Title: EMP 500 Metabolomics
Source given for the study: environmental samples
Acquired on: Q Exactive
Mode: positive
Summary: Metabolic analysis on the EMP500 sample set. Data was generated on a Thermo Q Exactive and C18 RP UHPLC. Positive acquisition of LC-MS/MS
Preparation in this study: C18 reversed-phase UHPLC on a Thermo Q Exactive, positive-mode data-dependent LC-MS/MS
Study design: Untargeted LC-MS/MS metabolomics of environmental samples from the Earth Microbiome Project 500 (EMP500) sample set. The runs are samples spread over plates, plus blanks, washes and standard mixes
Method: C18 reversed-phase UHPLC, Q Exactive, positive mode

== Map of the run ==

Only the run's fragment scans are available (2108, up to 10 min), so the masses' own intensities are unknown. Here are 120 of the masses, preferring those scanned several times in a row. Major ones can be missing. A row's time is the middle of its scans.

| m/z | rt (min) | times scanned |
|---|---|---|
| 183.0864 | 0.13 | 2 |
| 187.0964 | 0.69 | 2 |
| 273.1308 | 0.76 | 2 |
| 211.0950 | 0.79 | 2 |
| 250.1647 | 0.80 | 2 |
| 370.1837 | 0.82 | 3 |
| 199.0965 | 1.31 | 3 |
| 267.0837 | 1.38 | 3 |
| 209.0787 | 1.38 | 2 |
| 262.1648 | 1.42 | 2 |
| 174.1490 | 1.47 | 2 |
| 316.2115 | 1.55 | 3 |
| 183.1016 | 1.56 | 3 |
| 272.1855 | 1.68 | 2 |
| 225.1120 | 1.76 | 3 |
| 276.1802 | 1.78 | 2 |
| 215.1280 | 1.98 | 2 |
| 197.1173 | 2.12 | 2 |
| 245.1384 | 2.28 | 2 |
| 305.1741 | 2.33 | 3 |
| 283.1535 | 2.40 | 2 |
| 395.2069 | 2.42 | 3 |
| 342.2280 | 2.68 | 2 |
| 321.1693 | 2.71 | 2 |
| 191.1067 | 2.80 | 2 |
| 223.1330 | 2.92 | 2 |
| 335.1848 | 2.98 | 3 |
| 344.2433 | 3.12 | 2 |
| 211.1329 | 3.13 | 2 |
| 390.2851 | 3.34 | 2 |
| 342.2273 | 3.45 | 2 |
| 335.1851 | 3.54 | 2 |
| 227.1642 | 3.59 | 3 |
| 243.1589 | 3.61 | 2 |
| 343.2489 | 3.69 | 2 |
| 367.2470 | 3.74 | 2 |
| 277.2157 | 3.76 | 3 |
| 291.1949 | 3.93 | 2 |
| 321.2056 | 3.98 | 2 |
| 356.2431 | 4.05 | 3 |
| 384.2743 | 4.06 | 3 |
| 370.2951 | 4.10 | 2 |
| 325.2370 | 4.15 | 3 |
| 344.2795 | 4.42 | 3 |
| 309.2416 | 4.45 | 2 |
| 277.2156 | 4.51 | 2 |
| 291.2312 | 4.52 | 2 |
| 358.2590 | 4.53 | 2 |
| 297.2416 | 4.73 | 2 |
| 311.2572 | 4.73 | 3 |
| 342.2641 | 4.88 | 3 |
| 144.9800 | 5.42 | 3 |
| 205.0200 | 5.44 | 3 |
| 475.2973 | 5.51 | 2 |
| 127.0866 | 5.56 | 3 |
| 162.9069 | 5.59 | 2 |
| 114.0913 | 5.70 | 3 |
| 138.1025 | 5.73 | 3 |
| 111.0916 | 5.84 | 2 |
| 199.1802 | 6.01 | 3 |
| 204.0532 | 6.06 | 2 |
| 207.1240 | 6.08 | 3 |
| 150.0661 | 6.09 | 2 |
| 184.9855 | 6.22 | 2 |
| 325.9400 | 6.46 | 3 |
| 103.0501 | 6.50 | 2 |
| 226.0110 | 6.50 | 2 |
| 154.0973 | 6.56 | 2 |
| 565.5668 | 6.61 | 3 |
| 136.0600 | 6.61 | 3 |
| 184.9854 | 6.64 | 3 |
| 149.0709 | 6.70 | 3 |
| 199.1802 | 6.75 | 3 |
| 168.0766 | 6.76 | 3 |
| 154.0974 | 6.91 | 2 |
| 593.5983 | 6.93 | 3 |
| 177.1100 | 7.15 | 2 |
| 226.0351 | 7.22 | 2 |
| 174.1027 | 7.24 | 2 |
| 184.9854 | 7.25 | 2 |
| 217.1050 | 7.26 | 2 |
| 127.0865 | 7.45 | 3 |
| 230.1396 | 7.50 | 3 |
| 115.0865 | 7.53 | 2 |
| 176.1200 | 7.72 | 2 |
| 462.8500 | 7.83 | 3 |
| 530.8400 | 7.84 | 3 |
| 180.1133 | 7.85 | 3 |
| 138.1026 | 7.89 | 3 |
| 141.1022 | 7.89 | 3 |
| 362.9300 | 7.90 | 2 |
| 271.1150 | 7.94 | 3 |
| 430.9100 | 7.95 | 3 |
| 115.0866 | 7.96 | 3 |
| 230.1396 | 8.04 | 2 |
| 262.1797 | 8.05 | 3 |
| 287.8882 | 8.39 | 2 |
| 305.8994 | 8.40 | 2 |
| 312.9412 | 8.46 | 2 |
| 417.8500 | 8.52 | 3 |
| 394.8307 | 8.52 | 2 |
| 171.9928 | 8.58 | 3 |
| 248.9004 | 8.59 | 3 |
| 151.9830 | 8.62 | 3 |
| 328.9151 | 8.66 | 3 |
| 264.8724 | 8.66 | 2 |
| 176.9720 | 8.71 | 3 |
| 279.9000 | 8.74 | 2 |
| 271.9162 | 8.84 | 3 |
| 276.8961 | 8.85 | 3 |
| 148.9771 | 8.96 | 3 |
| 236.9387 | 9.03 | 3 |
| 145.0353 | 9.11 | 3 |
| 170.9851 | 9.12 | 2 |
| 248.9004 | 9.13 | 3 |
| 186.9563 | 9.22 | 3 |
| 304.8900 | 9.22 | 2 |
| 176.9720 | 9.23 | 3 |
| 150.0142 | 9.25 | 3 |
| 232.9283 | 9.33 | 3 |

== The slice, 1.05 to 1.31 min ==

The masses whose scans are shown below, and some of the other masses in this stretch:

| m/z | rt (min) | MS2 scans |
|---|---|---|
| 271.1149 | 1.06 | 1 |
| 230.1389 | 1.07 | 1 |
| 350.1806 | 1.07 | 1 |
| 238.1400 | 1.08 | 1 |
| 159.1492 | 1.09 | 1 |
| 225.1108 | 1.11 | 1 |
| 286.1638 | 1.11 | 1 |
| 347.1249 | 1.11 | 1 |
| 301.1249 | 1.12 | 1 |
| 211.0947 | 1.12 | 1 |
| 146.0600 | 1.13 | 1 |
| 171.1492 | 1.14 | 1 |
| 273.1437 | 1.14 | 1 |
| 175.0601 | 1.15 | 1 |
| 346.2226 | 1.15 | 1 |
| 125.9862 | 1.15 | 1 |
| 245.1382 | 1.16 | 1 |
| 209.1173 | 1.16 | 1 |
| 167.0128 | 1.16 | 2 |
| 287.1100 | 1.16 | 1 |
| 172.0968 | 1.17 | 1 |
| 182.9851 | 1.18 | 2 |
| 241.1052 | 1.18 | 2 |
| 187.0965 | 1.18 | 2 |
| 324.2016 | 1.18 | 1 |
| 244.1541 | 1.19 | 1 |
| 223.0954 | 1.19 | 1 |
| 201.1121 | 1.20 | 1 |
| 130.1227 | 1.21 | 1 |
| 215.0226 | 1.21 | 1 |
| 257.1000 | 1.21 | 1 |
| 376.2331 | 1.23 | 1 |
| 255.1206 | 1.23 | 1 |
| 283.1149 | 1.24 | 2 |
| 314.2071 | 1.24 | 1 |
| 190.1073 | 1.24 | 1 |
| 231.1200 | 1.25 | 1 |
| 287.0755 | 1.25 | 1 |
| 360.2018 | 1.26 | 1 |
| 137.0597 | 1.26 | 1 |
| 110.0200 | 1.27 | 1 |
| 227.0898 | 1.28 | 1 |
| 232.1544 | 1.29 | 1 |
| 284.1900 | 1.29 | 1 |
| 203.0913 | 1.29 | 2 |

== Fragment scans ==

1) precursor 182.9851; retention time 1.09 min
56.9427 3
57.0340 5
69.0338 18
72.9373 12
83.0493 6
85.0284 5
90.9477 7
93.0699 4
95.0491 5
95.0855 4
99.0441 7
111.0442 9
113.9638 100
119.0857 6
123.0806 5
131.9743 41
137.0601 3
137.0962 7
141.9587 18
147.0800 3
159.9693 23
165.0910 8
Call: Probably not a sample metabolite as such: iron adduct ion, FeC5H7N2O2+. This scan alone may not settle the call. (p = 0.92)

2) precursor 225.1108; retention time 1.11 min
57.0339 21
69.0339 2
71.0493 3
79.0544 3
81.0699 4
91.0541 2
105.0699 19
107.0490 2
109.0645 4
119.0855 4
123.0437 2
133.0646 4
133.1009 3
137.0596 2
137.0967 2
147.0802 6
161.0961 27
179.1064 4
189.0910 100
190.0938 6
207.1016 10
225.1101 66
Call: Neutral losses: H2O to 207.1016, 2 H2O to 189.0910, CH2O2 + H2O to 161.0961. Ranked ion formulas (unconfirmed): C12H17O4+ 0.85. The first would be C12H16O4 as [M+H]+. If C12H17O4+: assigned product ions: 207.1016 C12H15O3+, 189.0910 C12H13O2+, 161.0961 C11H13O+, 147.0802 C10H11O+, 133.0646 C9H9O+, 109.0645 C7H9O+, 105.0699 C8H9+, 57.0339 C3H5O+. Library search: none. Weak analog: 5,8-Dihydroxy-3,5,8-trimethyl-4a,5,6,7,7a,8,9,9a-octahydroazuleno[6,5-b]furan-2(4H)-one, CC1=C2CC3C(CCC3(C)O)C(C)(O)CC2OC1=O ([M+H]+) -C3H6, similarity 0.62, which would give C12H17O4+.

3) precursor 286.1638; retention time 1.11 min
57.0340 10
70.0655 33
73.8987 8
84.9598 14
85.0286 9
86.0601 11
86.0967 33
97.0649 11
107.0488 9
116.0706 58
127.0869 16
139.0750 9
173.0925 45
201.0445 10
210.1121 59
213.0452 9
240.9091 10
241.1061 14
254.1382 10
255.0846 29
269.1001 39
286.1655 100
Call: Best ion formula, uncertain: C14H24NO5+. This scan alone may not settle the call. (p = 0.63).
Peaks:
286.1655: precursor
254.1382: C13H20NO4+ loss of CH4O
241.1061: C12H17O5+ loss of C2H7N
210.1121: C11H16NO3+ loss of C3H8O2
139.0750: C8H11O2+ loss of C6H13NO3
116.0706: C5H10NO2+ loss of C9H14O3
107.0488: C7H7O+ loss of C7H17NO4
97.0649: C6H9O+ loss of C8H15NO4
86.0967: C5H12N+
86.0601: C4H8NO+
85.0286: C4H5O2+
70.0655: C4H8N+
57.0340: C3H5O+

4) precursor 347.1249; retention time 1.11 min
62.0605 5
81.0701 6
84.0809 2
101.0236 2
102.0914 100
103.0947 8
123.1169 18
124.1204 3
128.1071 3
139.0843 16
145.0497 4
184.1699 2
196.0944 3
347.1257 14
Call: Small ions: 123.1169 C9H15+, 81.0701 C6H9+, 62.0605 C2H8NO+. No confident formula. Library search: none.

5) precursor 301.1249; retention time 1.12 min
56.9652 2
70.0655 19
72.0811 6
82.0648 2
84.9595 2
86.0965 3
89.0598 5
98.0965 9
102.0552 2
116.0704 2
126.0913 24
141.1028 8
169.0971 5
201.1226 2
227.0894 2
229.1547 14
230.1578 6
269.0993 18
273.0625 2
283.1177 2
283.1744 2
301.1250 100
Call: Neutral losses: CH4O to 269.0993. Small ions: 102.0552 C4H8NO2+, 98.0965 C6H12N+, 89.0598 C4H9O2+, 86.0965 C5H12N+, 82.0648 C5H8N+, 72.0811 C4H10N+, 70.0655 C4H8N+. No confident formula. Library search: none.

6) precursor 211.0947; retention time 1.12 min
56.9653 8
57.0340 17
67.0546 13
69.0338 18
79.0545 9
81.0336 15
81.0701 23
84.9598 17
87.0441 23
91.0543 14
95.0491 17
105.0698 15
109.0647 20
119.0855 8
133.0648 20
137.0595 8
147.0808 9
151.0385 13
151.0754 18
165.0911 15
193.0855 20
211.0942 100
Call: Neutral losses: H2O to 193.0855. Small ions: 119.0855 C9H11+, 105.0698 C8H9+, 91.0543 C7H7+, 87.0441 C4H7O2+, 81.0701 C6H9+, 69.0338 C4H5O+, 67.0546 C5H7+, 57.0340 C3H5O+. No confident formula. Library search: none.

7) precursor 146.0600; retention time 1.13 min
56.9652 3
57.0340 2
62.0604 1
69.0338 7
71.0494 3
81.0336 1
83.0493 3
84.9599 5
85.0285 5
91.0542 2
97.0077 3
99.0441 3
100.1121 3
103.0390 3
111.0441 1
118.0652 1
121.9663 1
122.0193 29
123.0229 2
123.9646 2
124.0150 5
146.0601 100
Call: Best ion formula, uncertain: C9H8NO+. This scan alone may not settle the call.

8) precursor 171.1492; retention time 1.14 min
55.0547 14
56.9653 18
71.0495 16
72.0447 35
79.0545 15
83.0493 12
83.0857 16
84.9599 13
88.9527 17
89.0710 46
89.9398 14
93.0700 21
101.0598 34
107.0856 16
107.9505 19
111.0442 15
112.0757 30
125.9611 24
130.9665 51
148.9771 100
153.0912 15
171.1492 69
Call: Ion formula C9H19N2O+; adduct and structure open. This scan alone may not settle the call. Some main peaks are unassigned, so the spectrum may be mixed.

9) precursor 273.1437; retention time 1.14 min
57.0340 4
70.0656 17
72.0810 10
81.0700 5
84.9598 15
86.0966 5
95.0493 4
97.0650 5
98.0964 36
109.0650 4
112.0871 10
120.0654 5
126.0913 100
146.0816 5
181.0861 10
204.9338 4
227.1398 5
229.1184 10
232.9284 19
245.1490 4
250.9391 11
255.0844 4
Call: C12H21N2O5+; most likely C12H20N2O5 as [M+H]+. No structure assigned. (p = 0.83). Class: Carboxylic acids and derivatives.
Peaks:
229.1184: C10H17N2O4+ loss of C2H4O
227.1398: C11H19N2O3+ loss of CH2O2
181.0861: C10H13O3+ loss of C2H8N2O2
146.0816: C6H12NO3+ loss of C6H9NO2
126.0913: C7H12NO+ loss of C5H9NO4
120.0654: C4H10NO3+ loss of C8H11NO2
109.0650: C7H9O+ loss of C5H12N2O4
98.0964: C6H12N+ loss of C6H9NO5
97.0650: C6H9O+ loss of C6H12N2O4
86.0966: C5H12N+ loss of C7H9NO5
81.0700: C6H9+ loss of C6H12N2O5
72.0810: C4H10N+
70.0656: C4H8N+

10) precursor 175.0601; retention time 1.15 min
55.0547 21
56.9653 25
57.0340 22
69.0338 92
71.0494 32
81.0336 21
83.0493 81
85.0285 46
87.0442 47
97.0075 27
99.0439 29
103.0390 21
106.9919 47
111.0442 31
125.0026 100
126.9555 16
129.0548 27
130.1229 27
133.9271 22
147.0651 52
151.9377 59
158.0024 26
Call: Ion formula C7H11O5+; adduct and structure open. (p = 0.99).
Chance of each structure:
O=COC1COC2C(O)COC12 as [M+H]+ (29%)
O=COC(CO)C1OCC(O)C1O as [M+H-H2O]+ (6%)
[2-(3,4-dihydroxyoxolan-2-yl)-2-hydroxyethyl] formate, O=COCC(O)C1OCC(O)C1O as [M+H-H2O]+ (3%)
none of these (62%)
Peaks:
147.0651: C6H11O4+ loss of CO
129.0548: C6H9O3+ loss of CH2O2
111.0442: C6H7O2+ loss of CH2O2 + H2O
103.0390: C4H7O3+ loss of C3H4O2
99.0439: C5H7O2+ loss of C2H4O3
87.0442: C4H7O2+ loss of C3H4O3
85.0285: C4H5O2+ loss of C3H6O3
83.0493: C5H7O+ loss of C2H4O4
81.0336: C5H5O+ loss of C2H6O4
71.0494: C4H7O+ loss of C3H4O4
69.0338: C4H5O+ loss of C3H6O4
57.0340: C3H5O+ loss of C4H6O4
55.0547: C4H7+ loss of C3H4O5

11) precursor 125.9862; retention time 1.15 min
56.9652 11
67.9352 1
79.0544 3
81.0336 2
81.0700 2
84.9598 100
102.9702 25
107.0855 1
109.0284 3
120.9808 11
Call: Probably not a sample metabolite as such: calcium adduct ion, CaC3H4NO2+. (p = 0.65)

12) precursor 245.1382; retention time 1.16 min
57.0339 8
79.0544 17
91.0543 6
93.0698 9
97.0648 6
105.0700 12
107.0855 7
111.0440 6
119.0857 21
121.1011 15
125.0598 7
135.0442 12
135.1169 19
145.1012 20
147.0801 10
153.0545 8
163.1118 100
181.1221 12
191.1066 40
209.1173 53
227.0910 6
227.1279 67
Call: Level 3: related to the [M+H]+ ion of Hydroxysebacic acid, O=C(O)CCCCCCC(O)CC(=O)O, with +C2H2 (+26.0157 Da). That gives C12H20O5 ([M+H]+). The link is tentative.
Peaks:
227.1279: C12H19O4+ loss of H2O
209.1173: C12H17O3+ loss of 2 H2O
191.1066: C12H15O2+ loss of 3 H2O
181.1221: C11H17O2+ loss of CH2O2 + H2O
163.1118: C11H15O+
147.0801: C10H11O+
145.1012: C11H13+
135.1169: C10H15+ loss of C2H6O5
125.0598: C7H9O2+ loss of C5H12O3
121.1011: C9H13+ loss of C3H8O5
119.0857: C9H11+
105.0700: C8H9+
97.0648: C6H9O+ loss of C6H12O4
93.0698: C7H9+ loss of C5H12O5
91.0543: C7H7+
79.0544: C6H7+ loss of C6H14O5

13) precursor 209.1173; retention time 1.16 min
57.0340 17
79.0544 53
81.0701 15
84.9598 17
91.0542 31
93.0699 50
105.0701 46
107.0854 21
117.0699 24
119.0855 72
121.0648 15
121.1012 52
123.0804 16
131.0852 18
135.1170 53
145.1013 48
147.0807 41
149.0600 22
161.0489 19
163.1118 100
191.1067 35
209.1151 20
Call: Elutes with scan 12, and the two masses fit one molecule, C12H20O5, as [M+H]+ there and [M+H-2H2O]+ here. So this ion is probably C12H17O3+.
Peaks:
209.1151: precursor
191.1067: C12H15O2+ loss of H2O
163.1118: C11H15O+ loss of CH2O2
149.0600: C9H9O2+ loss of C3H8O
147.0807: C10H11O+ loss of C2H6O2
145.1013: C11H13+ loss of CH2O2 + H2O
135.1170: C10H15+ loss of C2H2O3
131.0852: C10H11+ loss of C2H6O3
123.0804: C8H11O+ loss of C4H6O2
121.1012: C9H13+ loss of C3H4O3
121.0648: C8H9O+ loss of C4H8O2
119.0855: C9H11+ loss of C3H6O3
117.0699: C9H9+ loss of C3H8O3
107.0854: C8H11+ loss of C4H6O3
105.0701: C8H9+ loss of C4H8O3
93.0699: C7H9+ loss of C5H8O3
91.0542: C7H7+ loss of C5H10O3
81.0701: C6H9+ loss of C6H8O3
79.0544: C6H7+ loss of C6H10O3
57.0340: C3H5O+ loss of C9H12O2

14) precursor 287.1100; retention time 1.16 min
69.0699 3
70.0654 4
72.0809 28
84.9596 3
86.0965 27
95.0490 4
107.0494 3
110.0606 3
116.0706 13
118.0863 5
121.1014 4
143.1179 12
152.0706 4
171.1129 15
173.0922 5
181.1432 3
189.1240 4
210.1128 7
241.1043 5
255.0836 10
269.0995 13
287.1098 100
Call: Neutral losses: H2O to 269.0995, CH4O to 255.0836, CH2O2 to 241.1043. Small ions: 121.1014 C9H13+, 118.0863 C5H12NO2+, 116.0706 C5H10NO2+, 86.0965 C5H12N+, 72.0809 C4H10N+, 70.0654 C4H8N+, 69.0699 C5H9+. No confident formula. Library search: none.

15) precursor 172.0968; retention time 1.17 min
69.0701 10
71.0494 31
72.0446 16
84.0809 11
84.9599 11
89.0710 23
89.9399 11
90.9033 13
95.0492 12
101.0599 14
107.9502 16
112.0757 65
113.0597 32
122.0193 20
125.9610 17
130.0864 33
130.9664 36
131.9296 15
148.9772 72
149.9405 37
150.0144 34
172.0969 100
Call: Ion formula C8H14NO3+; adduct and structure open.

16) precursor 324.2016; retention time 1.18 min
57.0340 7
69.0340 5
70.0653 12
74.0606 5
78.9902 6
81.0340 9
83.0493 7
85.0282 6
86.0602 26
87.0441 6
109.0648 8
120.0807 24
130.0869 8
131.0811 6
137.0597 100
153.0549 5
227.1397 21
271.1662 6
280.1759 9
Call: Best ion formula, uncertain: C14H30NO7+. This ion alone may not settle the call. (p = 0.76).
Peaks:
280.1759: C12H26NO6+ loss of C2H4O
153.0549: C8H9O3+
137.0597: C8H9O2+
130.0869: C6H12NO2+ loss of C8H18O5
120.0807: C8H10N+
109.0648: C7H9O+
87.0441: C4H7O2+
86.0602: C4H8NO+
85.0282: C4H5O2+
83.0493: C5H7O+
81.0340: C5H5O+
74.0606: C3H8NO+
70.0653: C4H8N+
69.0340: C4H5O+
57.0340: C3H5O+

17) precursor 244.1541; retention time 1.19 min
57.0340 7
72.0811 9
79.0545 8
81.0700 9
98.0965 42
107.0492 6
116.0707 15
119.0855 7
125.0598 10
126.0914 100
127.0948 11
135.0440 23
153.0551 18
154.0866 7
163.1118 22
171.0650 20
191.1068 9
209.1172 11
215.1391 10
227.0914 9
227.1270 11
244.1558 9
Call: Best ion formula, uncertain: C12H22NO4+. (p = 0.86).
Peaks:
244.1558: precursor
227.1270: C12H19O4+ loss of NH3
209.1172: C12H17O3+ loss of H2O + NH3
191.1068: C12H15O2+ loss of 2 H2O + NH3
171.0650: C8H11O4+ loss of C4H11N
163.1118: C11H15O+
154.0866: C8H12NO2+ loss of C4H10O2
126.0914: C7H12NO+ loss of C5H10O3
125.0598: C7H9O2+ loss of C5H13NO2
119.0855: C9H11+
116.0707: C5H10NO2+ loss of C7H12O2
107.0492: C7H7O+
98.0965: C6H12N+ loss of C6H10O4
81.0700: C6H9+ loss of C6H13NO4
79.0545: C6H7+ loss of C6H15NO4
72.0811: C4H10N+ loss of C8H12O4
57.0340: C3H5O+ loss of C9H17NO3

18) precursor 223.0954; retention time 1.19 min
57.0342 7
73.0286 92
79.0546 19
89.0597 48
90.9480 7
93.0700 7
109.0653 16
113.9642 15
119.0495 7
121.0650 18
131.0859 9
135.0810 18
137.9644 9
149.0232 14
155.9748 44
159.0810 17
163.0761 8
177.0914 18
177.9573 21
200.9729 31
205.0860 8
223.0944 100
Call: Small ions: 135.0810 C9H11O+, 131.0859 C10H11+, 109.0653 C7H9O+, 93.0700 C7H9+, 89.0597 C4H9O2+, 79.0546 C6H7+, 73.0286 C3H5O2+, 57.0342 C3H5O+. No confident formula. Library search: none.

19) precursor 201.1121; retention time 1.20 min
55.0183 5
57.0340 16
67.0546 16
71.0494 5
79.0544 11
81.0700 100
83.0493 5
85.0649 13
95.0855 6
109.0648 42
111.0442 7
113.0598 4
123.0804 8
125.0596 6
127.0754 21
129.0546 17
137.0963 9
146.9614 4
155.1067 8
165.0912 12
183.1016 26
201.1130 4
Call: Ion formula C10H17O4+; adduct and structure open. (p = 1.00).
Peaks:
201.1130: precursor
183.1016: C10H15O3+ loss of H2O
165.0912: C10H13O2+ loss of 2 H2O
155.1067: C9H15O2+ loss of CH2O2
137.0963: C9H13O+ loss of CH2O2 + H2O
129.0546: C6H9O3+ loss of C4H8O
127.0754: C7H11O2+ loss of C3H6O2
125.0596: C7H9O2+ loss of C3H8O2
123.0804: C8H11O+ loss of C2H6O3
113.0598: C6H9O2+ loss of C4H8O2
111.0442: C6H7O2+ loss of C4H10O2
109.0648: C7H9O+ loss of C3H8O3
95.0855: C7H11+ loss of C3H6O4
85.0649: C5H9O+ loss of C5H8O3
83.0493: C5H7O+ loss of C5H10O3
81.0700: C6H9+ loss of C4H8O4
79.0544: C6H7+ loss of C4H10O4
71.0494: C4H7O+ loss of C6H10O3
67.0546: C5H7+ loss of C5H10O4
57.0340: C3H5O+ loss of C7H12O3
55.0183: C3H3O+ loss of C7H14O3

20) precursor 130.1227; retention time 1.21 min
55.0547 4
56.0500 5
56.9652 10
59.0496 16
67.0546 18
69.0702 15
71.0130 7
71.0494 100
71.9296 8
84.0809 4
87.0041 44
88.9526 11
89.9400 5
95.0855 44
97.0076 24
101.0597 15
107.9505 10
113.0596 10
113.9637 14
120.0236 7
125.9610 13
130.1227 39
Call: Ion formula C7H16NO+; adduct and structure open. This scan alone may not settle the call. (p = 0.91).
Peaks:
130.1227: precursor
95.0855: C7H11+ loss of H2O + NH3
84.0809: C5H10N+ loss of C2H6O
71.0494: C4H7O+ loss of C3H9N
69.0702: C5H9+ loss of C2H7NO
67.0546: C5H7+
59.0496: C3H7O+ loss of C4H9N
56.0500: C3H6N+ loss of C4H10O
55.0547: C4H7+ loss of C3H9NO

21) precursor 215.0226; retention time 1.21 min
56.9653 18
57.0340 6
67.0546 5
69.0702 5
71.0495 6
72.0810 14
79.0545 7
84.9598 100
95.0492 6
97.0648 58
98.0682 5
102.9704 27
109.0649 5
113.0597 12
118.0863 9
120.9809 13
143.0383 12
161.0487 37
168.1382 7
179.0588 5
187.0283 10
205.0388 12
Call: Neutral losses: CO to 187.0283. Small ions: 79.0545 C6H7+, 71.0495 C4H7O+, 67.0546 C5H7+, 57.0340 C3H5O+. No confident formula. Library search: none.

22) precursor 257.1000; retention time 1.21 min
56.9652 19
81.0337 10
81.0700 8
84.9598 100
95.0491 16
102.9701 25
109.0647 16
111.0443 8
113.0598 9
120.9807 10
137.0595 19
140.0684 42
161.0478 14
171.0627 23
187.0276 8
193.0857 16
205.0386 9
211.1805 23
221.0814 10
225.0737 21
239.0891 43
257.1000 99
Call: Neutral losses: H2O to 239.0891, CH4O to 225.0737. Small ions: 81.0700 C6H9+. No confident formula. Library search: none.

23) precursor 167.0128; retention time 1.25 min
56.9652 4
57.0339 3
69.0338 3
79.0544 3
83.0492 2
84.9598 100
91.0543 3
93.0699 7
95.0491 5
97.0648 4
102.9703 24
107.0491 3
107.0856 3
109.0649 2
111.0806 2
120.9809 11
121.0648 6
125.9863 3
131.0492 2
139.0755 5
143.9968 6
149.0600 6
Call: Probably not a sample metabolite as such: calcium adduct ion, CaC5H7N2O2+. (p = 0.76)

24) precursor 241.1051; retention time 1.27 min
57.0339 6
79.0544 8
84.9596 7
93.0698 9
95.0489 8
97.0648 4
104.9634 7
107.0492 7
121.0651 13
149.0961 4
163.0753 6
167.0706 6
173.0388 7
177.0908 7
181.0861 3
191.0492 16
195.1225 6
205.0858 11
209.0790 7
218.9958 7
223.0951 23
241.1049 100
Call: Neutral losses: H2O to 223.0951, CH4O to 209.0790. Small ions: 93.0698 C7H9+, 79.0544 C6H7+, 57.0339 C3H5O+. No confident formula. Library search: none.

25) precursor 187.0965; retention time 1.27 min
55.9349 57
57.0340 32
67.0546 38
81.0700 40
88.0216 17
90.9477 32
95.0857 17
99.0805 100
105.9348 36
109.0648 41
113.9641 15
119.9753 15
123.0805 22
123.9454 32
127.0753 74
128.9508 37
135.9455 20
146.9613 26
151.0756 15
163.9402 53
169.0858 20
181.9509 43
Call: C9H15O4+; most likely C9H14O4 as [M+H]+. No structure assigned. (p = 0.88).
Peaks:
169.0858: C9H13O3+ loss of H2O
151.0756: C9H11O2+ loss of 2 H2O
127.0753: C7H11O2+ loss of C2H4O2
123.0805: C8H11O+ loss of CH2O2 + H2O
109.0648: C7H9O+ loss of C2H6O3
99.0805: C6H11O+ loss of C3H4O3
95.0857: C7H11+ loss of C2H4O4
81.0700: C6H9+ loss of C3H6O4
67.0546: C5H7+ loss of C4H8O4
57.0340: C3H5O+ loss of C6H10O3

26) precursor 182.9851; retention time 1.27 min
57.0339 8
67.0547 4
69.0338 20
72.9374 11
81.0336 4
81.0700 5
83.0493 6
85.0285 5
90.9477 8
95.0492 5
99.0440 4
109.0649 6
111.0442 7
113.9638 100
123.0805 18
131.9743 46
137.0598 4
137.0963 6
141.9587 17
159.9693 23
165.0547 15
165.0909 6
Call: Probably not a sample metabolite as such: iron adduct ion, FeC5H7N2O2+. This scan alone may not settle the call. (p = 0.92)

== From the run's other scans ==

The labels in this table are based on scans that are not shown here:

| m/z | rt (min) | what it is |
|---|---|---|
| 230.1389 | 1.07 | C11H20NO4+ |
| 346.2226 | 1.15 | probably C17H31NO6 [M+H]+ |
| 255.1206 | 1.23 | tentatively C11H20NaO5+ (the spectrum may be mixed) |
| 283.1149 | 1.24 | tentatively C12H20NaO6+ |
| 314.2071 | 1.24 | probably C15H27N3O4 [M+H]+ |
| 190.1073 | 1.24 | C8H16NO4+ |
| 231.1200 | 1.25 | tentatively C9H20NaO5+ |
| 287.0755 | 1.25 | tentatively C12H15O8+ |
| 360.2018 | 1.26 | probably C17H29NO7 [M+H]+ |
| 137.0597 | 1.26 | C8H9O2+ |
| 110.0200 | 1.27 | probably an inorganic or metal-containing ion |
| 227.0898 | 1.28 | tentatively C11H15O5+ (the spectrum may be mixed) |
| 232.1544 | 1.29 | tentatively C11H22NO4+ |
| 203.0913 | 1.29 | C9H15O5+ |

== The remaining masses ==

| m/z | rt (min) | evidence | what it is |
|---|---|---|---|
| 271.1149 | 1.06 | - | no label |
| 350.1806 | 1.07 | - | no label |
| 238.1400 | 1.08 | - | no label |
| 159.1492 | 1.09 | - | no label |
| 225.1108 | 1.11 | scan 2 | no label |
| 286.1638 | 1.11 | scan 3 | tentatively C14H24NO5+ |
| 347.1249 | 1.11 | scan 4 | no label |
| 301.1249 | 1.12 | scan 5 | no label |
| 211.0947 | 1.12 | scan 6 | no label |
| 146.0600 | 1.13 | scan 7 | tentatively C9H8NO+ |
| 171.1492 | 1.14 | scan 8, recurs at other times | probably C9H19N2O+ (the spectrum may be mixed) (perhaps background, or a peak's tail) |
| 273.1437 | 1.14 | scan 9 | probably C12H20N2O5 [M+H]+ |
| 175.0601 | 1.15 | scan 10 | C7H11O5+ |
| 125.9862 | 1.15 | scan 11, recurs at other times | probably a calcium adduct ion (perhaps background, or a peak's tail) |
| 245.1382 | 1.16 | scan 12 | probably C12H20O5 [M+H]+ |
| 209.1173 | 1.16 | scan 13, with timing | probably [M+H-2H2O]+ of the molecule that gives 245.1382 (C12H20O5) |
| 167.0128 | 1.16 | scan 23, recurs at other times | probably a calcium adduct ion (perhaps background, or a peak's tail) |
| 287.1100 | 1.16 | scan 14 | no label |
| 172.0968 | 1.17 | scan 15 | probably C8H14NO3+ |
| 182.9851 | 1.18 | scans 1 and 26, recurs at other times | probably an iron adduct ion (perhaps background, or a peak's tail) |
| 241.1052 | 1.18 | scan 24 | no label |
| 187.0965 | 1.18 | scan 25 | probably C9H14O4 [M+H]+ |
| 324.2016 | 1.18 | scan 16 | tentatively C14H30NO7+ |
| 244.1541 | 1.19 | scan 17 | tentatively C12H22NO4+ |
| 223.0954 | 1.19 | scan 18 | no label |
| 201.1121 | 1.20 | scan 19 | C10H17O4+ |
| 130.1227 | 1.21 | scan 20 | probably C7H16NO+ |
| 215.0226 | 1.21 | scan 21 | no label |
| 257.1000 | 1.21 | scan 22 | no label |
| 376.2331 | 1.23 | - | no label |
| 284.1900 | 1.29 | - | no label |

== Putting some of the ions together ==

- At 1.16 min, 2 masses probably come from one molecule, C12H20O5: 245.1382 [M+H]+ and 209.1173 [M+H-2H2O]+.